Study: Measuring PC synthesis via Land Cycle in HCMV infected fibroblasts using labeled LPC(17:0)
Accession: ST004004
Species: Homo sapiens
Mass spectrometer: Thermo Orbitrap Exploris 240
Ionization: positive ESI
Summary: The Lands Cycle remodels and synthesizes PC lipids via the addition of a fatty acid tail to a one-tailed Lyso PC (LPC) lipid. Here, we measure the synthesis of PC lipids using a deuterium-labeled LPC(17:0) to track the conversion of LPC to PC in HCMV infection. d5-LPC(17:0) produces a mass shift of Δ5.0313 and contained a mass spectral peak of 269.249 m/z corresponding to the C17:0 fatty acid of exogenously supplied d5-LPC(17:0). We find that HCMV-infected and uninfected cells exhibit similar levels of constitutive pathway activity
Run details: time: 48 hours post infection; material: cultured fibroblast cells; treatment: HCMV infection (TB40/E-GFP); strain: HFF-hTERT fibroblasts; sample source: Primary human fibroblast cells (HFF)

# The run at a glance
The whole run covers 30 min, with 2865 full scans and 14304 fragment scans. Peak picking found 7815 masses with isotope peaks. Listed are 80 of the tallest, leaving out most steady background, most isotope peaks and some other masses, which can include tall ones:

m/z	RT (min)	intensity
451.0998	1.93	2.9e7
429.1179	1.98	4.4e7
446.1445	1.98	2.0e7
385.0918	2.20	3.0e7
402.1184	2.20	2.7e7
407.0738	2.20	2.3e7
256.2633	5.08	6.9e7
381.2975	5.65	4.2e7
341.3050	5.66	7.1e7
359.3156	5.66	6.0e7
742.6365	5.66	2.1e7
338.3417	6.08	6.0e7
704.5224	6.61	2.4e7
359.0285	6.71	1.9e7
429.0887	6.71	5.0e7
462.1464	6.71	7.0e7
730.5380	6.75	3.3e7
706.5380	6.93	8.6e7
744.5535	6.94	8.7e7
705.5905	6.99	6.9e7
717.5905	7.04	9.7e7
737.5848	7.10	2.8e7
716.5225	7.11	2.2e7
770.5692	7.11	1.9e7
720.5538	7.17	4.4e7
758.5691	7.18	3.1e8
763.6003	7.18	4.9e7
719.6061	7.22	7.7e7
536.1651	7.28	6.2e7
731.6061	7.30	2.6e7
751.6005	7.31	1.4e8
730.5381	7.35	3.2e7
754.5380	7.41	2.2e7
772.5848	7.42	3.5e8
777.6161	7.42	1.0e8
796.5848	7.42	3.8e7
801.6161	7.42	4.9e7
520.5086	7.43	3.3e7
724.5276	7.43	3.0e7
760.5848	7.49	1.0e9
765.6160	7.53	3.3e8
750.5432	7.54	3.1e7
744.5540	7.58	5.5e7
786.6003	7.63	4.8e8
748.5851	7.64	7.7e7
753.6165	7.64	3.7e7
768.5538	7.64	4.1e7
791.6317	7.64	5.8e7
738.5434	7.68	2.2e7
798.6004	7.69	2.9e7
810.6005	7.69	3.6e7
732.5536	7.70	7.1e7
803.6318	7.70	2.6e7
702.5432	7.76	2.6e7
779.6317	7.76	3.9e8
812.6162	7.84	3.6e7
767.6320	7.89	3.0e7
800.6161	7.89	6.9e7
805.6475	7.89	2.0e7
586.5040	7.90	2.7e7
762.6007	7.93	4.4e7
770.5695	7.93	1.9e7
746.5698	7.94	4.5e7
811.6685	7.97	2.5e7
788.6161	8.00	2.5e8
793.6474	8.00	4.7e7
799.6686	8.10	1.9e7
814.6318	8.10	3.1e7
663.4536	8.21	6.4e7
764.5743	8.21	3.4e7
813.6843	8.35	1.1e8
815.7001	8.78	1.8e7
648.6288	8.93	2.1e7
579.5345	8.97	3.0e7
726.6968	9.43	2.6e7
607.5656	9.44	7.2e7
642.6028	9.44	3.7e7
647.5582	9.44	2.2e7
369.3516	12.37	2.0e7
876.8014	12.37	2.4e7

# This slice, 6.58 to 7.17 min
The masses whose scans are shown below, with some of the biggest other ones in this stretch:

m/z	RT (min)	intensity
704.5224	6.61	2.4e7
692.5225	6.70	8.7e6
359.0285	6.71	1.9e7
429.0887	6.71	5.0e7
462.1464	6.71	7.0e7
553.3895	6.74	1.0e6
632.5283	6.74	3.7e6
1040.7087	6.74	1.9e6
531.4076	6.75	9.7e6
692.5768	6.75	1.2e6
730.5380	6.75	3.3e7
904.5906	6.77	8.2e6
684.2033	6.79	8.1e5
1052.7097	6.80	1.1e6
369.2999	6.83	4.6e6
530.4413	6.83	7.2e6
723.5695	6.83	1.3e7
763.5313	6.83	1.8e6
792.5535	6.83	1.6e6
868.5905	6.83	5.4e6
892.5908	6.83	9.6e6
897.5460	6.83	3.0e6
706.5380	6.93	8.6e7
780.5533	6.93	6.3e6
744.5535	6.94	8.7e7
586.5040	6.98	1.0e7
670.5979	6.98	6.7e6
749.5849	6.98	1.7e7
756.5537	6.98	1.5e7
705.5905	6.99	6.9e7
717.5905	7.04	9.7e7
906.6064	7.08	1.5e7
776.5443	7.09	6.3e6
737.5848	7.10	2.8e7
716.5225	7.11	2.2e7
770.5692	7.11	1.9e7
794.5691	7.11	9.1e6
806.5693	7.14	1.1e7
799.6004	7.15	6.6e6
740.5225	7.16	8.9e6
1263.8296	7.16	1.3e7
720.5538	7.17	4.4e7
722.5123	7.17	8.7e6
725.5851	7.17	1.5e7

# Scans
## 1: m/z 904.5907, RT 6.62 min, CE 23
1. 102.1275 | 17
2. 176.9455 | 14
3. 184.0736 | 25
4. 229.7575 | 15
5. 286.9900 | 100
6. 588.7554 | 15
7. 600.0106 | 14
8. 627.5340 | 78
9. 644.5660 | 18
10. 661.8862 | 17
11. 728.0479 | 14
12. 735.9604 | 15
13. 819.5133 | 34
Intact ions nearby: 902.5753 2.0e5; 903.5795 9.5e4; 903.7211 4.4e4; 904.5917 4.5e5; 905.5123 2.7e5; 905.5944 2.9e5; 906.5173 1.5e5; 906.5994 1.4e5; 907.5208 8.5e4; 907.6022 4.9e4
Ion formula C47H87NO13P+; adduct and structure open.
Assigned peaks:
  176.9455 = C3NO6P+•
  184.0736 = C5H15NO4P+
  627.5340 = C41H71O4+

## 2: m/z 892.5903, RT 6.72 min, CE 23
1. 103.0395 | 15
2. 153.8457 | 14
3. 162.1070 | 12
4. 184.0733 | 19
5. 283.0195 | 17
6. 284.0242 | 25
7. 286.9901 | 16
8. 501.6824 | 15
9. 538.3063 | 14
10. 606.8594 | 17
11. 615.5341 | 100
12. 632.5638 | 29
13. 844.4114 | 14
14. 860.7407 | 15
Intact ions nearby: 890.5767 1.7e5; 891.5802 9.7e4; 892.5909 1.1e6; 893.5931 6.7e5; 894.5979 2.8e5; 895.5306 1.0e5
Level 4: C46H87NO13P+.
Assigned peaks:
  103.0395 = C4H7O3+
  184.0733 = C5H15NO4P+
  615.5341 = C40H71O4+

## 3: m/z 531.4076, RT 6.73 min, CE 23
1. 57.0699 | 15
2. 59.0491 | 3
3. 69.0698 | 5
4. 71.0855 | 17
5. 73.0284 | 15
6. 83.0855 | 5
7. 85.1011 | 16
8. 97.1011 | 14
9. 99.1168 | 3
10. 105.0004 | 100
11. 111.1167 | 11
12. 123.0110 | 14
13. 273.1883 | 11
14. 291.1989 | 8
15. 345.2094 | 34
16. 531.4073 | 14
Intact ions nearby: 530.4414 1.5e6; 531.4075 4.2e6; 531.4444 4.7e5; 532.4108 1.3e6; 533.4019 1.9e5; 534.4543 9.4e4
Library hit: CCCCCCCCCCCCOC(=O)CCSCCC(=O)OCCCCCCC(O)CCCCC; C30H58O5S; [M+H]+. Chain isomers are possible.
Assigned peaks:
  71.0855 = C5H11+
  73.0284 = C3H5O2+
  83.0855 = C6H11+
  85.1011 = C6H13+
  97.1011 = C7H13+
  99.1168 = C7H15+
  105.0004 = C3H5O2S+
  111.1167 = C8H15+
  123.0110 = C3H7O3S+
  273.1883 = C15H29O2S+
  291.1989 = C15H31O3S+
  345.2094 = C18H33O4S+
  531.4073 = C30H59O5S+ (precursor)

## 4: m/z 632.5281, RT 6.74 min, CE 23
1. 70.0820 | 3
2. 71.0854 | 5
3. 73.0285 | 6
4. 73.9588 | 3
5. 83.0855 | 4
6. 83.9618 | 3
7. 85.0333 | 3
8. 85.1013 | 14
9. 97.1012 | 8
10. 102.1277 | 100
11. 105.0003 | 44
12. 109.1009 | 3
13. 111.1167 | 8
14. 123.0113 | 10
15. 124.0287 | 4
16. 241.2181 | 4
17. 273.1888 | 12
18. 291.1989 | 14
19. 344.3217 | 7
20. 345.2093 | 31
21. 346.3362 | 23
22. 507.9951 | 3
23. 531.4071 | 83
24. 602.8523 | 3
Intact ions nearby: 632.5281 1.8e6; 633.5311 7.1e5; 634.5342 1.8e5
Tentative formulas, best first: C36H74NO5S+ 0.20. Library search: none.

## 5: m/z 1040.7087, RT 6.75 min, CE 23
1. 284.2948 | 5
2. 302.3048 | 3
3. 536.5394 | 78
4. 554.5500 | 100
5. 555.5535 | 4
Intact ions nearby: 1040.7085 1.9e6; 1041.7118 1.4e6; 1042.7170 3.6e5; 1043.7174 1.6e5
Ion formula C53H102NO18+; adduct and structure open. Much of the strong signal is not assigned to this ion.

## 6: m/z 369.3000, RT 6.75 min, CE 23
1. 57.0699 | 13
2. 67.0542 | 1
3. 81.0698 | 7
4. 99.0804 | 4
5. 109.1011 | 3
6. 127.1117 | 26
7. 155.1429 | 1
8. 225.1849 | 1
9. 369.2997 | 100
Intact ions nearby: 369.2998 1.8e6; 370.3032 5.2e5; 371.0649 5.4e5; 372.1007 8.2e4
Ion formula C22H41O4+; adduct and structure open.
Assigned peaks:
  57.0699 = C4H9+
  81.0698 = C6H9+
  99.0804 = C6H11O+
  109.1011 = C8H13+
  127.1117 = C8H15O+
  225.1849 = C14H25O2+
  369.2997 = C22H41O4+ (precursor)

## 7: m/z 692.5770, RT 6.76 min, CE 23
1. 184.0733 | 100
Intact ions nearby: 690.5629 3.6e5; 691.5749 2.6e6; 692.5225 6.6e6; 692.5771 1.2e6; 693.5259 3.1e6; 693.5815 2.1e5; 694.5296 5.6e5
Likely the lipid SM 33:0;O2 (C38H79N2O6P, [M+H]+). The selected precursor is its M+1 isotope peak. The spectrum may be mixed.

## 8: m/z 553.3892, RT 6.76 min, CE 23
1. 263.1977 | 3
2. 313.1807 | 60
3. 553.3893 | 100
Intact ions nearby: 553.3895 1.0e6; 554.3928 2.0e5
Elutes with scan 3, and together they fit one molecule, C30H58O5S, as [M+H]+ there and [M+Na]+ here. [M+Na]+ of C30H58O5S; probably CCCCCCCCCCCCOC(=O)CCSCCC(=O)OCCCCCCC(O)CCCCC or a near isomer. This ion alone may not settle the call.
Assigned peaks:
  263.1977 = C15H28NaO2+
  313.1807 = C15H30NaO3S+
  553.3893 = C30H58NaO5S+ (precursor)

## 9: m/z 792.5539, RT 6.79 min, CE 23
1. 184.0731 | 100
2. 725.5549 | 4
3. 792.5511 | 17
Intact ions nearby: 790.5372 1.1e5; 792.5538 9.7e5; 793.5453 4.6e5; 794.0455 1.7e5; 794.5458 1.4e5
C45H79NO8P+; most likely C45H78NO8P as [M+H]+. No structure assigned.
Assigned peaks:
  184.0731 = C5H15NO4P+
  792.5511 = C45H79NO8P+ (precursor)

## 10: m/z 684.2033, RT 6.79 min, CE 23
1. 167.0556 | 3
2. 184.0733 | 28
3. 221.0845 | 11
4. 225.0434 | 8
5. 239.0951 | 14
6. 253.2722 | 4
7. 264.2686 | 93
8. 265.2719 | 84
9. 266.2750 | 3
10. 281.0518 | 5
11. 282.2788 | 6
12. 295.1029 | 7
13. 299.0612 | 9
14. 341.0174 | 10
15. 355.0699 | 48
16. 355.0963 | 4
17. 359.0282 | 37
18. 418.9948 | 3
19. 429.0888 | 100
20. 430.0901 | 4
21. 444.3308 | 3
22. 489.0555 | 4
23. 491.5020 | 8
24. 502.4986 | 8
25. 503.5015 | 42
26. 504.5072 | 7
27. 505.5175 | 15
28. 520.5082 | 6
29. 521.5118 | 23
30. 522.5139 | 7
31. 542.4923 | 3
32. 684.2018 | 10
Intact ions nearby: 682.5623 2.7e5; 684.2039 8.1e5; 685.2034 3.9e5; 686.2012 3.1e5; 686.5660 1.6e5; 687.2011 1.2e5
Likely siloxane background ion.

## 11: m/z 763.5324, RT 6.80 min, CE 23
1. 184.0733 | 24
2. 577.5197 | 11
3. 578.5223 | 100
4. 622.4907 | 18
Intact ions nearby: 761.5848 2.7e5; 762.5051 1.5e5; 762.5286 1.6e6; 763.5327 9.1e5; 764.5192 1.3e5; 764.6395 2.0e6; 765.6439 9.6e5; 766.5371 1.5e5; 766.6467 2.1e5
Ion formula C40H77NO10P+; adduct and structure open. The selected precursor is its M+1 isotope peak.

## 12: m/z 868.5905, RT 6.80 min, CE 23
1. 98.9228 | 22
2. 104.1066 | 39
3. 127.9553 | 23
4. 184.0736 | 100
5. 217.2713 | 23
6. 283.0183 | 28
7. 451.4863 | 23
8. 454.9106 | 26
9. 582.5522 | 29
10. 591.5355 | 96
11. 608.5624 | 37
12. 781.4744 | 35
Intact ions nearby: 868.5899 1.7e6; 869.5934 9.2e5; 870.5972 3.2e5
Best ion formula, uncertain: C44H87NO13P+.
Assigned peaks:
  184.0736 = C5H15NO4P+
  451.4863 = C31H63O+
  591.5355 = C38H71O4+
  608.5624 = C38H74NO4+

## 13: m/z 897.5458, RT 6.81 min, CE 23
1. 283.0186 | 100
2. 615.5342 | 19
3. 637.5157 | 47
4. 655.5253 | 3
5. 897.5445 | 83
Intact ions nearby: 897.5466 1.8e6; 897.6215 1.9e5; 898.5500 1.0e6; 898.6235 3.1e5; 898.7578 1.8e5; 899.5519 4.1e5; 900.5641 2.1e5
C46H83NaO13P+; most likely C46H83O13P as [M+Na]+. No structure assigned.
Assigned peaks:
  283.0186 = C6H13NaO9P+
  615.5342 = C40H71O4+
  897.5445 = C46H83NaO13P+ (precursor)

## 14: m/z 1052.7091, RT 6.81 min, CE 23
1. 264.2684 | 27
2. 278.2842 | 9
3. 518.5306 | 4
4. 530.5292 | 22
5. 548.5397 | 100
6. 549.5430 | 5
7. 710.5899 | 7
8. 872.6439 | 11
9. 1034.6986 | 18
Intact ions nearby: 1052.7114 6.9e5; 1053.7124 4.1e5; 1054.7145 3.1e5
Ion formula C54H102NO18+; adduct and structure open. Much of the strong signal is not assigned to this ion.

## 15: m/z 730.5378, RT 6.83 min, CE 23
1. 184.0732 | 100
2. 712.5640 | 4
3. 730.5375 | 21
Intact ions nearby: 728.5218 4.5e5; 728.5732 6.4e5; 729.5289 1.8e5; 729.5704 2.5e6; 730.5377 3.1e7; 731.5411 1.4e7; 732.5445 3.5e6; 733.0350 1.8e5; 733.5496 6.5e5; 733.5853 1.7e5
C40H77NO8P+; most likely C40H76NO8P as [M+H]+. No structure assigned.
Assigned peaks:
  184.0732 = C5H15NO4P+
  730.5375 = C40H77NO8P+ (precursor)

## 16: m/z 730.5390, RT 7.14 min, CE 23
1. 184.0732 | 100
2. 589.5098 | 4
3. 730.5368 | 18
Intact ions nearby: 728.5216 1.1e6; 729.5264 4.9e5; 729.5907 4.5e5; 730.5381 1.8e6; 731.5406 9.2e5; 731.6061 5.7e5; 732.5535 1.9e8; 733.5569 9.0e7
C40H77NO8P+; most likely C40H76NO8P as [M+H]+. No structure assigned.
Assigned peaks:
  184.0732 = C5H15NO4P+
  730.5368 = C40H77NO8P+ (precursor)

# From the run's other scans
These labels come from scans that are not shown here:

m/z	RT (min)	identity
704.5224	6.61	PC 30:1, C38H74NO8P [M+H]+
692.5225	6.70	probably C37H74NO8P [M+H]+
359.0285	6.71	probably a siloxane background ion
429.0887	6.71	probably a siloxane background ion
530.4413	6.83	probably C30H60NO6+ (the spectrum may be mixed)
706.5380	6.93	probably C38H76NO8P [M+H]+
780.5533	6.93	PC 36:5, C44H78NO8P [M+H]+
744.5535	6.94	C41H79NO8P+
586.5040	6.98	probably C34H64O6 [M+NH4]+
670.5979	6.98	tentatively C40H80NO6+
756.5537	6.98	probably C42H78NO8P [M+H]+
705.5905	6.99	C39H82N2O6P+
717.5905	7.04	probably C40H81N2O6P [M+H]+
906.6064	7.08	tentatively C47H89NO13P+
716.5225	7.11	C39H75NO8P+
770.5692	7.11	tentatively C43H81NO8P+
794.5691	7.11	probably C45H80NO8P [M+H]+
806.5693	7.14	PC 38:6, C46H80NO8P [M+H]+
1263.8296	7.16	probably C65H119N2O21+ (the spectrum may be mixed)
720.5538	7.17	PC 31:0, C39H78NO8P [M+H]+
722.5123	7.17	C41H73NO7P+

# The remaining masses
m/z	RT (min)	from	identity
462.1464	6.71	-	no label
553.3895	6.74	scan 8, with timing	probably [M+Na]+ of the molecule that gives 531.4076 (putatively CCCCCCCCCCCCOC(=O)CCSCCC(=O)OCCCCCCC(O)CCCCC or an isomer), usually a lab contaminant
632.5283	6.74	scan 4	no label
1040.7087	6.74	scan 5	probably C53H102NO18+ (the spectrum may be mixed)
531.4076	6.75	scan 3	putatively CCCCCCCCCCCCOC(=O)CCSCCC(=O)OCCCCCCC(O)CCCCC or an isomer, C30H58O5S [M+H]+, usually a lab contaminant
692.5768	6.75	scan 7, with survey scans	probably an isotope peak of 691.5747
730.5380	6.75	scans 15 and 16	probably C40H76NO8P [M+H]+
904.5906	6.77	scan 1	C47H87NO13P+
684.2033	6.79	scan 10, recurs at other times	probably a siloxane background ion (perhaps background, or a peak's tail)
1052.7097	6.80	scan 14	probably C54H102NO18+ (the spectrum may be mixed)
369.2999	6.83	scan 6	C22H41O4+
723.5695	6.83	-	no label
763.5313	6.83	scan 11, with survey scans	probably an isotope peak of 762.5281
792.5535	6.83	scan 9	probably C45H78NO8P [M+H]+
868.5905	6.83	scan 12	tentatively C44H87NO13P+
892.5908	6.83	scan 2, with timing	probably [M+NH4]+ of the molecule that gives 897.5460 (C46H83O13P)
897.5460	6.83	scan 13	probably C46H83O13P [M+Na]+
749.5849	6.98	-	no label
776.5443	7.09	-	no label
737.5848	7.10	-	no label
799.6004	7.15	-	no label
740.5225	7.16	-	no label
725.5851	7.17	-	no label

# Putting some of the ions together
- At 6.75 min, 2 masses probably come from one molecule, putatively CCCCCCCCCCCCOC(=O)CCSCCC(=O)OCCCCCCC(O)CCCCC or an isomer (C30H58O5S), usually a lab contaminant: 531.4076 [M+H]+ and 553.3895 [M+Na]+.
- At 6.83 min, 2 masses probably come from one molecule, C46H83O13P: 897.5460 [M+Na]+ and 892.5908 [M+NH4]+.